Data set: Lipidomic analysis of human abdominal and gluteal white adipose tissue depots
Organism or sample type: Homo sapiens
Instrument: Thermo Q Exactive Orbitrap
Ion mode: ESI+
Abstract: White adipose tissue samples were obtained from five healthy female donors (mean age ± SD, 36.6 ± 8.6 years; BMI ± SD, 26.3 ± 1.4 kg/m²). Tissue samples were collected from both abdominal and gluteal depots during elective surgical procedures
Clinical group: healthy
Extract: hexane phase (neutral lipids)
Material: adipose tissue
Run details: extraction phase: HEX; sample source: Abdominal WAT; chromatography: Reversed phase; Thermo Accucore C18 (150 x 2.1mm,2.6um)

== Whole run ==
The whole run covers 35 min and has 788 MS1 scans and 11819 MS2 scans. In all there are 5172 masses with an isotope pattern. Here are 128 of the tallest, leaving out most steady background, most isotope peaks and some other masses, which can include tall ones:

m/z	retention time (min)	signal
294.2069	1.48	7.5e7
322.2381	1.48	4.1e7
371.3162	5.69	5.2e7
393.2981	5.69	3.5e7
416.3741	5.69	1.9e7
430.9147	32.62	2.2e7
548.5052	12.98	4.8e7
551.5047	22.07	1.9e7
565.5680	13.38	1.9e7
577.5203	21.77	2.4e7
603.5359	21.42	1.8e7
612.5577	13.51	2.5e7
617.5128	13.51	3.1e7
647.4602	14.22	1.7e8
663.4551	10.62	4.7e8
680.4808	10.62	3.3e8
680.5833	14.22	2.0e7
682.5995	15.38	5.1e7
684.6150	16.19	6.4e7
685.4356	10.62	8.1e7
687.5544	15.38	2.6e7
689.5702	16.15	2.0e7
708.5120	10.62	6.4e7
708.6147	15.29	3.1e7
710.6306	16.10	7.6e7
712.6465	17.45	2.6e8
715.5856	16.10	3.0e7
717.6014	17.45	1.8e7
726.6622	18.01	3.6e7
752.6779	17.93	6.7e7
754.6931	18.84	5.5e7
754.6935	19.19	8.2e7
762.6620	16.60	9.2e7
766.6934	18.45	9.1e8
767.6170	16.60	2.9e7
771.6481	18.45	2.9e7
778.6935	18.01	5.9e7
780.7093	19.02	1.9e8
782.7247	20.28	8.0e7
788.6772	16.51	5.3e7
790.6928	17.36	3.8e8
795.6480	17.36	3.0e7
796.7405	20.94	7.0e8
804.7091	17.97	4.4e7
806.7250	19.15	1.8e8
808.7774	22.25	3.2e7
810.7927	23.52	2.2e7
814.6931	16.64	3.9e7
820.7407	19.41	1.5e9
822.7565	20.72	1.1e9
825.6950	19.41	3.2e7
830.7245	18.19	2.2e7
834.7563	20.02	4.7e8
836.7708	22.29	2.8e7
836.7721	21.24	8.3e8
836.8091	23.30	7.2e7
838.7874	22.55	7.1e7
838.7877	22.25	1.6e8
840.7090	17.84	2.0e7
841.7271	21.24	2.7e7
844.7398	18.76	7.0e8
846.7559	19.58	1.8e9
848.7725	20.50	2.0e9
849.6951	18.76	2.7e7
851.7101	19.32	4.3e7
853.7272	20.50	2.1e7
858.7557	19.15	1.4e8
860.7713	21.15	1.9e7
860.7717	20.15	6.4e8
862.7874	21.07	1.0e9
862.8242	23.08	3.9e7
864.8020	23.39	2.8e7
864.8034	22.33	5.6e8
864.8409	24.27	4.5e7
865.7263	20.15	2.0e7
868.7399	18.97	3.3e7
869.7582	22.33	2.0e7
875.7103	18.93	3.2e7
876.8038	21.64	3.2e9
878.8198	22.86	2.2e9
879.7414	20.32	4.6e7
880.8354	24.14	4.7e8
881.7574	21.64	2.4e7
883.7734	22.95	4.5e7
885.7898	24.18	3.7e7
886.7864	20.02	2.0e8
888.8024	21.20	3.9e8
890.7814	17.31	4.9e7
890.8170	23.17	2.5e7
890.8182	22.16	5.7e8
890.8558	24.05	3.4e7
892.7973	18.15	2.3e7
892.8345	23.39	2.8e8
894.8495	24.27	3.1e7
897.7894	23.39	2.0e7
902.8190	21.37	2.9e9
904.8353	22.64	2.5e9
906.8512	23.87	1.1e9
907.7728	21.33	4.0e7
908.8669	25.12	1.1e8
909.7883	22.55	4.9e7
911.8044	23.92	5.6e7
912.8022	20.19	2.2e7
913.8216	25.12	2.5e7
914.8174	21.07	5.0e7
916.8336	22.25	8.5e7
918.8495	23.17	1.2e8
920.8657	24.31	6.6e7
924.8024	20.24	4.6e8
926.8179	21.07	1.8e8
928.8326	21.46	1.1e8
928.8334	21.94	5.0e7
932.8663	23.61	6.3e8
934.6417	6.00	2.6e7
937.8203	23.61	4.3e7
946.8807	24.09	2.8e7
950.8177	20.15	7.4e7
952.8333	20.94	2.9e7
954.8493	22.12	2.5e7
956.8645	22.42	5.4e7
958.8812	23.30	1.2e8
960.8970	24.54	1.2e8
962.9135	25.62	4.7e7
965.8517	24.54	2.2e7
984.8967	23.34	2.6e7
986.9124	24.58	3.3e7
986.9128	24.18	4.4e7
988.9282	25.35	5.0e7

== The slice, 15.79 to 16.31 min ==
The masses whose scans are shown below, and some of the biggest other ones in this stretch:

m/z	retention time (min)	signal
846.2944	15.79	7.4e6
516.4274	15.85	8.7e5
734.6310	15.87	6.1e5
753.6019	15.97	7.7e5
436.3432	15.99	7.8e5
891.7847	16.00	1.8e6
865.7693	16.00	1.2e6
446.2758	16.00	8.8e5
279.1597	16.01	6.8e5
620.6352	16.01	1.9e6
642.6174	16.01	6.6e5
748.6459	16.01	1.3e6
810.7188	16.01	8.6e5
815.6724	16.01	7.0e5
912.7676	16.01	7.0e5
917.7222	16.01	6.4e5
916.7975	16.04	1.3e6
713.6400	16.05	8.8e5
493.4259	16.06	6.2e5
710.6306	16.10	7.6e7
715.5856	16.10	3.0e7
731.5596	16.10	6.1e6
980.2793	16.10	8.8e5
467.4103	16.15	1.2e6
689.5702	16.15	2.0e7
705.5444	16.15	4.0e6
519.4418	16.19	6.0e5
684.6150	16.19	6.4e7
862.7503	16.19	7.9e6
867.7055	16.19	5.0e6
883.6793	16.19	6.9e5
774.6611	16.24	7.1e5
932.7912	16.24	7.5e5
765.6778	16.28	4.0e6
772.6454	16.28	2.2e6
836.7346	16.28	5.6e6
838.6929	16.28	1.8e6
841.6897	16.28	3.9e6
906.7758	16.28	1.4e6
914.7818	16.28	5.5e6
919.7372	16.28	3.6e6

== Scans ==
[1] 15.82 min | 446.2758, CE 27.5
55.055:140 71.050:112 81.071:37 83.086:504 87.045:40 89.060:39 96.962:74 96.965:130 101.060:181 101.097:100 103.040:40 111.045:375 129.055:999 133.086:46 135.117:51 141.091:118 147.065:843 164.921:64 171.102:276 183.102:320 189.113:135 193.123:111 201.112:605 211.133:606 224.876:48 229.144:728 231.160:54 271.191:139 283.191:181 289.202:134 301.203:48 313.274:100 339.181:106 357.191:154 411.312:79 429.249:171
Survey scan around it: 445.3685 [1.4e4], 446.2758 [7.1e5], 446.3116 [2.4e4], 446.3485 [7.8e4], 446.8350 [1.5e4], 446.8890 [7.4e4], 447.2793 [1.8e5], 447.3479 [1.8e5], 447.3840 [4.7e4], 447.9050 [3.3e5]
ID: Ion C22H40NO8+, likely [M+NH4]+ of C22H36O8; structure open. Estimated probability 0.92.
Peaks: 55.055 = C4H7+; 71.050 = C4H7O+; 83.086 = C6H11+; 87.045 = C4H7O2+; 101.060 = C5H9O2+; 101.097 = C6H13O+; 111.045 = C6H7O2+; 129.055 = C6H9O3+; 133.086 = C6H13O3+; 141.091 = C8H13O2+; 147.065 = C6H11O4+; 171.102 = C9H15O3+; 183.102 = C10H15O3+; 189.113 = C9H17O4+; 193.123 = C12H17O2+; 201.112 = C10H17O4+; 211.133 = C12H19O3+; 229.144 = C12H21O4+; 231.160 = C12H23O4+; 283.191 = C16H27O4+; 289.202 = C15H29O5+; 301.203 = C16H29O5+; 429.249 = C22H37O8+ (loss of NH3)
Structure candidates for C22H36O8 [M+NH4]+, most likely first: 0.09 O=C1CCCCC(=O)OCCCCOC(=O)CCCCC(=O)OCCCCCCO1 (in silico); 0.04 CC1(C)COC(=O)CCCCC(=O)OCC(C)(C)COC(=O)CCCCC(=O)OC1; 0.03 O=C1CCCCCCC(=O)OCCCCOC(=O)CCCCC(=O)OCCCCO1 (in silico); 0.84 other

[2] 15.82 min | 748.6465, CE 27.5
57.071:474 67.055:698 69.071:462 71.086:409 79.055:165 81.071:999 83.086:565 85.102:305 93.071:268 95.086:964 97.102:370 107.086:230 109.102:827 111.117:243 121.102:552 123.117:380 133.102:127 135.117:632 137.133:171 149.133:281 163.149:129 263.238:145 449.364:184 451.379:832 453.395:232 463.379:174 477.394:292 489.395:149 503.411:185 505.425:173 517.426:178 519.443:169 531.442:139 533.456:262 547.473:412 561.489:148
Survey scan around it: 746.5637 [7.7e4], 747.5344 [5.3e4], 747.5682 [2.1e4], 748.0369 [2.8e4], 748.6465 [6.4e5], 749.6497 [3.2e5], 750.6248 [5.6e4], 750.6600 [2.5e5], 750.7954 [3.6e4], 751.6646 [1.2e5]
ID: triacylglycerol; TG 43:3; C46H82O6; [M+NH4]+. Only the total of carbons and double bonds is known.
Peaks: 57.071 = C4H9+; 67.055 = C5H7+; 69.071 = C5H9+; 71.086 = C5H11+; 79.055 = C6H7+; 81.071 = C6H9+; 83.086 = C6H11+; 85.102 = C6H13+; 93.071 = C7H9+; 95.086 = C7H11+; 97.102 = C7H13+; 107.086 = C8H11+; 109.102 = C8H13+; 111.117 = C8H15+; 133.102 = C10H13+; 163.149 = C12H19+; 263.238 = C18H31O+; 449.364 = C28H49O4+; 451.379 = C28H51O4+; 453.395 = C28H53O4+; 463.379 = C29H51O4+; 489.395 = C31H53O4+; 503.411 = C32H55O4+; 517.426 = C33H57O4+; 519.443 = C33H59O4+; 531.442 = C34H59O4+; 561.489 = C36H65O4+

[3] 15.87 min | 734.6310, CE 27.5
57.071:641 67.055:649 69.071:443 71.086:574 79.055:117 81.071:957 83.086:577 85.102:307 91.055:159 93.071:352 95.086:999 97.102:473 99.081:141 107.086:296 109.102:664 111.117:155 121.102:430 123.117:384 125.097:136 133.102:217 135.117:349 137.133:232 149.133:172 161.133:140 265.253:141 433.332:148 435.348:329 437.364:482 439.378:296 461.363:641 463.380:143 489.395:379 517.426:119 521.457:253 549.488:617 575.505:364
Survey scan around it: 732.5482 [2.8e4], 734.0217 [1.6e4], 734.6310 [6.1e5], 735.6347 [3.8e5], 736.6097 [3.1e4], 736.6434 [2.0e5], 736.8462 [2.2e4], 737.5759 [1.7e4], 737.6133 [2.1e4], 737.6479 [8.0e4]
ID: Lipid: TG 42:3 (C45H80O6, [M+NH4]+).
Peaks: 57.071 = C4H9+; 67.055 = C5H7+; 69.071 = C5H9+; 71.086 = C5H11+; 79.055 = C6H7+; 81.071 = C6H9+; 83.086 = C6H11+; 85.102 = C6H13+; 91.055 = C7H7+; 93.071 = C7H9+; 95.086 = C7H11+; 97.102 = C7H13+; 99.081 = C6H11O+; 107.086 = C8H11+; 109.102 = C8H13+; 111.117 = C8H15+; 125.097 = C8H13O+; 133.102 = C10H13+; 161.133 = C12H17+; 433.332 = C27H45O4+; 435.348 = C27H47O4+; 437.364 = C27H49O4+; 463.380 = C29H51O4+; 489.395 = C31H53O4+; 517.426 = C33H57O4+; 575.505 = C37H67O4+

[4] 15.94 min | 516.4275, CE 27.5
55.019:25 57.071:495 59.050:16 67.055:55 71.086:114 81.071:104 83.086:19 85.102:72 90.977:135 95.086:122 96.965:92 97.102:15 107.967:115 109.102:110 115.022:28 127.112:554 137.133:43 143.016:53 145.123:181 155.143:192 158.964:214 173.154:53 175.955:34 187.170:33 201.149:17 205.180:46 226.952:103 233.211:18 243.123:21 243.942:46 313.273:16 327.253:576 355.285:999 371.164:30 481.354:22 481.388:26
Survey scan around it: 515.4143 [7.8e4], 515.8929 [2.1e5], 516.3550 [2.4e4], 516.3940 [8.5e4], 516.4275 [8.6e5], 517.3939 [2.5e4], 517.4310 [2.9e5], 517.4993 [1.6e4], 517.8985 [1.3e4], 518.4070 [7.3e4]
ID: Ion C29H58NO6+, likely [M+NH4]+ of C29H54O6; structure open. Estimated probability 0.98.
Peaks: 57.071 = C4H9+; 67.055 = C5H7+; 71.086 = C5H11+; 81.071 = C6H9+; 85.102 = C6H13+; 95.086 = C7H11+; 109.102 = C8H13+; 127.112 = C8H15O+; 145.123 = C8H17O2+; 155.143 = C10H19O+; 173.154 = C10H21O2+; 205.180 = C11H25O3+; 327.253 = C19H35O4+; 355.285 = C21H39O4+

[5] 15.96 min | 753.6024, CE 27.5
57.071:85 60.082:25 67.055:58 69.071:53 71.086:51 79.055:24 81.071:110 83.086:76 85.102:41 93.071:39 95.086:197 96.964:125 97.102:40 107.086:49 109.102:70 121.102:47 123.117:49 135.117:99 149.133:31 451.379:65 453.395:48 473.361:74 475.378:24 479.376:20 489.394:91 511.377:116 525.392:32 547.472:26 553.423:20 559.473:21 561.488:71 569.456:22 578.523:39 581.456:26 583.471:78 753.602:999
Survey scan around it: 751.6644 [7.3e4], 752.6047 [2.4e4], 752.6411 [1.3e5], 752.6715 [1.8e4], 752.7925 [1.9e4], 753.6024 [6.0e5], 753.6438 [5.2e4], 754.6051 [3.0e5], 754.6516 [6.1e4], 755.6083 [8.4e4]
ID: Appears at about the same time as scan 2, and the two masses fit one molecule, C46H82O6, as [M+NH4]+ there and [M+Na]+ here. So this ion is probably C46H82NaO6+.
Peaks: 57.071 = C4H9+; 67.055 = C5H7+; 69.071 = C5H9+; 71.086 = C5H11+; 79.055 = C6H7+; 81.071 = C6H9+; 83.086 = C6H11+; 85.102 = C6H13+; 93.071 = C7H9+; 95.086 = C7H11+; 97.102 = C7H13+; 107.086 = C8H11+; 109.102 = C8H13+; 473.361 = C28H50NaO4+; 475.378 = C28H52NaO4+; 479.376 = C29H51O5+; 489.394 = C29H54NaO4+; 511.377 = C31H52NaO4+; 525.392 = C32H54NaO4+; 547.472 = C33H64NaO4+; 559.473 = C34H64NaO4+; 561.488 = C34H66NaO4+; 569.456 = C35H62NaO4+; 581.456 = C36H62NaO4+; 583.471 = C36H64NaO4+; 753.602 = C46H82NaO6+ (precursor)

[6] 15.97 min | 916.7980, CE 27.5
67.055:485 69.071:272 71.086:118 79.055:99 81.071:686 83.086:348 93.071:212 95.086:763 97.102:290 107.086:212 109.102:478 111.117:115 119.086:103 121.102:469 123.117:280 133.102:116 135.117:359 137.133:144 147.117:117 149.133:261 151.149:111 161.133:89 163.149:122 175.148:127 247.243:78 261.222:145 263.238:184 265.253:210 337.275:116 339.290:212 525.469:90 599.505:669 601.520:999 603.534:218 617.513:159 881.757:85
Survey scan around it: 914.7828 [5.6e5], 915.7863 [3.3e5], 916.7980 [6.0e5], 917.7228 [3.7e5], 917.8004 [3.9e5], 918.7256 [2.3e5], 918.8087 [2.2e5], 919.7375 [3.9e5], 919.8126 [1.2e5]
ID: Ion formula probably C57H106NO7+.
Peaks: 67.055 = C5H7+; 69.071 = C5H9+; 71.086 = C5H11+; 79.055 = C6H7+; 81.071 = C6H9+; 83.086 = C6H11+; 93.071 = C7H9+; 95.086 = C7H11+; 97.102 = C7H13+; 107.086 = C8H11+; 109.102 = C8H13+; 111.117 = C8H15+; 119.086 = C9H11+; 133.102 = C10H13+; 147.117 = C11H15+; 151.149 = C11H19+; 161.133 = C12H17+; 163.149 = C12H19+; 175.148 = C13H19+; 247.243 = C18H31+; 261.222 = C18H29O+; 263.238 = C18H31O+; 265.253 = C18H33O+; 337.275 = C21H37O3+; 339.290 = C21H39O3+; 525.469 = C36H61O2+; 599.505 = C39H67O4+; 601.520 = C39H69O4+

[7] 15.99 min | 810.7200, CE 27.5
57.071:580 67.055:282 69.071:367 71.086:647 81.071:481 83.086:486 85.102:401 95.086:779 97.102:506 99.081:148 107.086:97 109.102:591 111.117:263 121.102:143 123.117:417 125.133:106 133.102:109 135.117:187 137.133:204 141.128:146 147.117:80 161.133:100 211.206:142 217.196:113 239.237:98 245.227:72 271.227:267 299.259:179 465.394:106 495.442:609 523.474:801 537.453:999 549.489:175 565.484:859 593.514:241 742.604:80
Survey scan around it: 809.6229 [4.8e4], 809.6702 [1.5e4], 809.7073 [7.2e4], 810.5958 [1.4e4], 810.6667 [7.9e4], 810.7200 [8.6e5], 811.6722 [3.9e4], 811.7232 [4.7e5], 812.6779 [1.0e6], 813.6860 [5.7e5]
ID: Ion formula probably C49H96NO7+.
Peaks: 57.071 = C4H9+; 67.055 = C5H7+; 69.071 = C5H9+; 71.086 = C5H11+; 81.071 = C6H9+; 83.086 = C6H11+; 85.102 = C6H13+; 95.086 = C7H11+; 97.102 = C7H13+; 99.081 = C6H11O+; 107.086 = C8H11+; 109.102 = C8H13+; 111.117 = C8H15+; 125.133 = C9H17+; 133.102 = C10H13+; 141.128 = C9H17O+; 147.117 = C11H15+; 161.133 = C12H17+; 211.206 = C14H27O+; 217.196 = C16H25+; 239.237 = C16H31O+; 245.227 = C18H29+; 271.227 = C16H31O3+; 299.259 = C18H35O3+; 495.442 = C31H59O4+; 523.474 = C33H63O4+; 537.453 = C33H61O5+; 549.489 = C35H65O4+; 565.484 = C35H65O5+

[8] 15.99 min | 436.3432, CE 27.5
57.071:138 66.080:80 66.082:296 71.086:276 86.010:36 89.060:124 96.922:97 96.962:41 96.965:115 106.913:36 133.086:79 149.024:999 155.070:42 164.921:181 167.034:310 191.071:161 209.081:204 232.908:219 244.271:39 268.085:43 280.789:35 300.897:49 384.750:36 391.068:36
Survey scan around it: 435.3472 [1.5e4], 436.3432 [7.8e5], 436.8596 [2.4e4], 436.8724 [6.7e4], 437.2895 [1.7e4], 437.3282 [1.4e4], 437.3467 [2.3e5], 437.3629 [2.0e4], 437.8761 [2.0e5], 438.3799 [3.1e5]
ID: [M+NH4]+ of C26H42O4; a weak lead is Diisononyl phthalate, CC(C)CCCCCCOC(=O)c1ccccc1C(=O)OCCCCCCC(C)C or something close to it. Estimated probability 0.56.
Peaks: 57.071 = C4H9+; 71.086 = C5H11+; 149.024 = C8H5O3+; 155.070 = C8H11O3+; 167.034 = C8H7O4+; 191.071 = C11H11O3+; 209.081 = C11H13O4+
Structure candidates for C26H42O4 [M+NH4]+, most likely first: 0.34 Diisononyl phthalate, CC(C)CCCCCCOC(=O)c1ccccc1C(=O)OCCCCCCC(C)C; 0.06 Dinonyl phthalate, CCCCCCCCCOC(=O)c1ccccc1C(=O)OCCCCCCCCC; 0.04 Octyl decyl phthalate, CCCCCCCCCCOC(=O)c1ccccc1C(=O)OCCCCCCCC; 0.56 other

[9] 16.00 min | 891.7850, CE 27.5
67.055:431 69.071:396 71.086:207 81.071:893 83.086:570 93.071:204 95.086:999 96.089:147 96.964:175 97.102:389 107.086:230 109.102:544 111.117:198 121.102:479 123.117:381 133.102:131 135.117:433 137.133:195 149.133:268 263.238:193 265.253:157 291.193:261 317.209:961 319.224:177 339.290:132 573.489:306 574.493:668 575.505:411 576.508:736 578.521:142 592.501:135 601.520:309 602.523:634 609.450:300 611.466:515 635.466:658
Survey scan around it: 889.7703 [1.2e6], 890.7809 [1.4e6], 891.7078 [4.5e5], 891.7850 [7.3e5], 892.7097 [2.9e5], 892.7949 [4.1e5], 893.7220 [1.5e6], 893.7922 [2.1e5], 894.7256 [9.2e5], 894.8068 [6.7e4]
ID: Ion formula probably C55H104NO7+.

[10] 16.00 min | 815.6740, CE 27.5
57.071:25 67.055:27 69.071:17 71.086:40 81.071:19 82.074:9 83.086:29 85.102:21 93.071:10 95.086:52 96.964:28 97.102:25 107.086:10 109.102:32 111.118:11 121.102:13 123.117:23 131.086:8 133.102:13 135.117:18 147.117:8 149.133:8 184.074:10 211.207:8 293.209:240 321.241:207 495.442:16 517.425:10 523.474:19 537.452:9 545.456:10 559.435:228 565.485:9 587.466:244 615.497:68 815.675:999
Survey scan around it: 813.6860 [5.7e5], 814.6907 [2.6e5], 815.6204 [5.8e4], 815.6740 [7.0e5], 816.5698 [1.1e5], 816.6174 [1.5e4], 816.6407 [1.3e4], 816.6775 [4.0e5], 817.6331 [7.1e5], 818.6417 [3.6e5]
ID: Ion formula probably C49H92NaO7+.
Peaks: 57.071 = C4H9+; 67.055 = C5H7+; 69.071 = C5H9+; 71.086 = C5H11+; 81.071 = C6H9+; 83.086 = C6H11+; 85.102 = C6H13+; 93.071 = C7H9+; 95.086 = C7H11+; 97.102 = C7H13+; 109.102 = C8H13+; 111.118 = C8H15+; 133.102 = C10H13+; 293.209 = C16H30NaO3+; 321.241 = C18H34NaO3+; 545.456 = C33H62NaO4+; 559.435 = C33H60NaO5+; 587.466 = C35H64NaO5+; 615.497 = C37H68NaO5+; 815.675 = C49H92NaO7+ (precursor)

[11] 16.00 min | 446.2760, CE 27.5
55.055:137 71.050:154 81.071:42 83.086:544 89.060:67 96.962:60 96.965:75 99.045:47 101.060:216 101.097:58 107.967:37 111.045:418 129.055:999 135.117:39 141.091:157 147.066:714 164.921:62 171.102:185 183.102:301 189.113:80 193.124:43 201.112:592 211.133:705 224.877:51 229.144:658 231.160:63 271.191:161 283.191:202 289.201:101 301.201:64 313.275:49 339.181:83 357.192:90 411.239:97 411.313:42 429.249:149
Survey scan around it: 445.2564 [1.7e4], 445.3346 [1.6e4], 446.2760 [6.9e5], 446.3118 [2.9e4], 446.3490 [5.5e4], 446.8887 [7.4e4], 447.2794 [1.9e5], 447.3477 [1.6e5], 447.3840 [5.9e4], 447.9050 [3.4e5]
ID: Ion C22H40NO8+, likely [M+NH4]+ of C22H36O8; structure open. Estimated probability 0.92.
Peaks: 55.055 = C4H7+; 71.050 = C4H7O+; 81.071 = C6H9+; 83.086 = C6H11+; 89.060 = C4H9O2+; 99.045 = C5H7O2+; 101.060 = C5H9O2+; 101.097 = C6H13O+; 111.045 = C6H7O2+; 129.055 = C6H9O3+; 141.091 = C8H13O2+; 147.066 = C6H11O4+; 171.102 = C9H15O3+; 183.102 = C10H15O3+; 189.113 = C9H17O4+; 193.124 = C12H17O2+; 201.112 = C10H17O4+; 211.133 = C12H19O3+; 229.144 = C12H21O4+; 231.160 = C12H23O4+; 271.191 = C15H27O4+; 283.191 = C16H27O4+; 313.275 = C19H37O3+; 357.192 = C18H29O7+ (loss of C4H11NO); 411.239 = C22H35O7+ (loss of H2O + NH3); 429.249 = C22H37O8+ (loss of NH3)
Structure candidates for C22H36O8 [M+NH4]+, most likely first: 0.09 O=C1CCCCC(=O)OCCCCOC(=O)CCCCC(=O)OCCCCCCO1 (in silico); 0.04 CC1(C)COC(=O)CCCCC(=O)OCC(C)(C)COC(=O)CCCCC(=O)OC1; 0.03 O=C1CCCCCCC(=O)OCCCCOC(=O)CCCCC(=O)OCCCCO1 (in silico); 0.84 other

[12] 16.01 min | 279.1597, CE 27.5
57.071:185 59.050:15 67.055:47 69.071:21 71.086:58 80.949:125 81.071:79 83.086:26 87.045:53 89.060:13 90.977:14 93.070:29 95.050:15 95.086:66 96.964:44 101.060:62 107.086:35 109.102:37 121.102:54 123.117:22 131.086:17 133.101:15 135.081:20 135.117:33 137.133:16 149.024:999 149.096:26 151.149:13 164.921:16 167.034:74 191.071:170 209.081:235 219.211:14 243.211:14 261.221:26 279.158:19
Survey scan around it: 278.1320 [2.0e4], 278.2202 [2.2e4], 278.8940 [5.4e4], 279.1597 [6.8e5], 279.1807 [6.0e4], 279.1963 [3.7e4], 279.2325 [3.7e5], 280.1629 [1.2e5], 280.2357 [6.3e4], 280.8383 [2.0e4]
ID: Ion C16H23O4+, likely [M+H]+ of C16H22O4; structure open. Estimated probability 0.96. Likely class: Benzene and substituted derivatives.
Peaks: 57.071 = C4H9+; 67.055 = C5H7+; 71.086 = C5H11+; 81.071 = C6H9+; 87.045 = C4H7O2+; 95.086 = C7H11+; 101.060 = C5H9O2+; 149.024 = C8H5O3+; 167.034 = C8H7O4+; 191.071 = C11H11O3+ (loss of C5H12O); 209.081 = C11H13O4+ (loss of C5H10); 279.158 = C16H23O4+ (precursor)
Structure candidates for C16H22O4 [M+H]+, most likely first: 0.06 2-O-pentan-2-yl 1-O-propyl benzene-1,2-dicarboxylate, CCCOC(=O)c1ccccc1C(=O)OC(C)CCC; 0.04 Dibutyl phthalate, CCCCOC(=O)c1ccccc1C(=O)OCCCC; 0.03 Diisobutyl phthalate, CC(C)COC(=O)c1ccccc1C(=O)OCC(C)C; 0.87 other

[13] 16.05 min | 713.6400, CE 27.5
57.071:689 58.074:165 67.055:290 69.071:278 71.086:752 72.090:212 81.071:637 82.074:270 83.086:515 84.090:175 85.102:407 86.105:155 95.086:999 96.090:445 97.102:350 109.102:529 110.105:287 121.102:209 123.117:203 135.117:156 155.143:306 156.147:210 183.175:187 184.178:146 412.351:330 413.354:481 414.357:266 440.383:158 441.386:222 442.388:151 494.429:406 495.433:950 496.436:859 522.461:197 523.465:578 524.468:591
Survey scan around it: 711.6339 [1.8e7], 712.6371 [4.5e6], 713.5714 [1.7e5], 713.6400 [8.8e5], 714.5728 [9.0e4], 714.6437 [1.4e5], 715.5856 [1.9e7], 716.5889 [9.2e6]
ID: The ion is C42H85N2O6+. This ion alone may not settle the call.

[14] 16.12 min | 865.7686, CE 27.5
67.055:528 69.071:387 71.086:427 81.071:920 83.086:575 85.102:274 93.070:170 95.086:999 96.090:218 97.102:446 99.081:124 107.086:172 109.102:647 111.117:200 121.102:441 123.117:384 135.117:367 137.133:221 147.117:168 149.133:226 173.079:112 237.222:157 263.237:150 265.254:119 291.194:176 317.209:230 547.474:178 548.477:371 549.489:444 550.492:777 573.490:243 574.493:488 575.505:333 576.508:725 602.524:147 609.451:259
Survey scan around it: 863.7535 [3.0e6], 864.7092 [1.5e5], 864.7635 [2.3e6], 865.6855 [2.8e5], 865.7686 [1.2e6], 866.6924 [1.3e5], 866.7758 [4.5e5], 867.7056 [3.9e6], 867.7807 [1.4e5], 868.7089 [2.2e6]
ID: Ion formula probably C53H102NO7+.

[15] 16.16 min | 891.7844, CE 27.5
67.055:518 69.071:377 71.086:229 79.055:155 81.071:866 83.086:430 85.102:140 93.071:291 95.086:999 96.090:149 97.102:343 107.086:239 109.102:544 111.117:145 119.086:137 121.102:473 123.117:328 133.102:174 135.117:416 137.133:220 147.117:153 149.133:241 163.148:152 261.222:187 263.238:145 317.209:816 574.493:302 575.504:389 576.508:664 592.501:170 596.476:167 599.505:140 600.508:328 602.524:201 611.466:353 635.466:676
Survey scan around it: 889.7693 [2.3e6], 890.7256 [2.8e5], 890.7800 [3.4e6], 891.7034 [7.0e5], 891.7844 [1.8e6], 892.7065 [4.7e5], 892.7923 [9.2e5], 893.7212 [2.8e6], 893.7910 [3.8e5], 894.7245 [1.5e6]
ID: Ion formula probably C55H104NO7+.

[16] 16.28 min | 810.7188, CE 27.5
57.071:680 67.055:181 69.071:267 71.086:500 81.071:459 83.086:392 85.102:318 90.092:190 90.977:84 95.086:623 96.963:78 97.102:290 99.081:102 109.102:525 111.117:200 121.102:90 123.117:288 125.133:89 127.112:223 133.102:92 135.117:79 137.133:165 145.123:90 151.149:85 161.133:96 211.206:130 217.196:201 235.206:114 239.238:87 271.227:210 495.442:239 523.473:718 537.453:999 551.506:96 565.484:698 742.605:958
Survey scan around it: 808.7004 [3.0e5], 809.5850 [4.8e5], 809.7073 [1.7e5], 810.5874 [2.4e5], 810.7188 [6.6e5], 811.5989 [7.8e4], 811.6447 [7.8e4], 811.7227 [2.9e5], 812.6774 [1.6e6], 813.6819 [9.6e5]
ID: Ion formula probably C49H96NO7+.
Peaks: 57.071 = C4H9+; 67.055 = C5H7+; 69.071 = C5H9+; 71.086 = C5H11+; 81.071 = C6H9+; 83.086 = C6H11+; 85.102 = C6H13+; 95.086 = C7H11+; 97.102 = C7H13+; 99.081 = C6H11O+; 109.102 = C8H13+; 111.117 = C8H15+; 125.133 = C9H17+; 127.112 = C8H15O+; 133.102 = C10H13+; 145.123 = C8H17O2+; 151.149 = C11H19+; 161.133 = C12H17+; 211.206 = C14H27O+; 217.196 = C16H25+; 235.206 = C16H27O+; 239.238 = C16H31O+; 495.442 = C31H59O4+; 523.473 = C33H63O4+; 537.453 = C33H61O5+; 551.506 = C35H67O4+; 565.484 = C35H65O5+

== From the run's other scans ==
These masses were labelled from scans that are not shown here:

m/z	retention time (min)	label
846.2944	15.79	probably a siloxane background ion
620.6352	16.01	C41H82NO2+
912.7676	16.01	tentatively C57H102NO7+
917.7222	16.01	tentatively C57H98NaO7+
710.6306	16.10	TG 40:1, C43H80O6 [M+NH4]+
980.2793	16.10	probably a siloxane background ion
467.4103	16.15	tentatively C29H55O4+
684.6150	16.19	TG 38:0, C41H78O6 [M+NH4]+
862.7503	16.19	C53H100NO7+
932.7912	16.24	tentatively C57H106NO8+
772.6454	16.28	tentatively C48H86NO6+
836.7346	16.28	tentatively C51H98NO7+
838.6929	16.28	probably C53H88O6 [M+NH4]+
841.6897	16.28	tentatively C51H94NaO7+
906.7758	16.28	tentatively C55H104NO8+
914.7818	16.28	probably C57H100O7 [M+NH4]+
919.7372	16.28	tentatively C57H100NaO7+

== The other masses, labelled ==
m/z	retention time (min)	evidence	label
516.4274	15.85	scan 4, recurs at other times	probably C29H54O6 [M+NH4]+ (perhaps background, or a peak's tail)
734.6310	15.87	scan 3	TG 42:3, C45H80O6 [M+NH4]+
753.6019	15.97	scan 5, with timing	probably [M+Na]+ of the molecule that gives 748.6459 (TG 43:3)
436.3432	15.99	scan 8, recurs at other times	tentatively Diisononyl phthalate or an isomer, C26H42O4 [M+NH4]+, usually a lab contaminant (perhaps background, or a peak's tail)
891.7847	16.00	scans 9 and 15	perhaps an isotope peak of C55H104NO7+
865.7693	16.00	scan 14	perhaps an isotope peak of C53H102NO7+
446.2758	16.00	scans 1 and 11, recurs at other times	probably C22H36O8 [M+NH4]+ (perhaps background, or a peak's tail)
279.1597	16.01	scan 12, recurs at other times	probably C16H22O4 [M+H]+ (perhaps background, or a peak's tail)
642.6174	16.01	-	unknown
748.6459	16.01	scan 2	TG 43:3, C46H82O6 [M+NH4]+
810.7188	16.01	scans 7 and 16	tentatively C49H96NO7+
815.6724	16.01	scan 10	tentatively C49H92NaO7+
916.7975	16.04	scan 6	tentatively C57H106NO7+
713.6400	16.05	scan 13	probably C42H85N2O6+
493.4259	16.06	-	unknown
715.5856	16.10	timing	probably [M+Na]+ of the molecule that gives 710.6306 (TG 40:1)
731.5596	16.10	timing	probably [M+K]+ of the molecule that gives 710.6306 (TG 40:1)
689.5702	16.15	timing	probably [M+Na]+ of the molecule that gives 684.6150 (TG 38:0)
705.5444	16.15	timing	probably [M+K]+ of the molecule that gives 684.6150 (TG 38:0)
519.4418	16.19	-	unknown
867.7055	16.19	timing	probably [M+Na]+ of the molecule that gives 862.7503 (C53H96O7)
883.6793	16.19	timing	probably [M+K]+ of the molecule that gives 862.7503 (C53H96O7)
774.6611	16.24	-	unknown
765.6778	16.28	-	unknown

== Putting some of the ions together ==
- At 16.01 min, 2 masses probably come from one molecule, TG 43:3 (C46H82O6): 748.6459 [M+NH4]+ and 753.6019 [M+Na]+.
- At 16.10 min, 3 masses probably come from one molecule, TG 40:1 (C43H80O6): 710.6306 [M+NH4]+, 715.5856 [M+Na]+ and 731.5596 [M+K]+.
- At 16.19 min, 3 masses probably come from one molecule, TG 38:0 (C41H78O6): 684.6150 [M+NH4]+, 689.5702 [M+Na]+ and 705.5444 [M+K]+.
- At 16.19 min, 3 masses probably come from one molecule, C53H96O7: 862.7503 [M+NH4]+, 867.7055 [M+Na]+ and 883.6793 [M+K]+.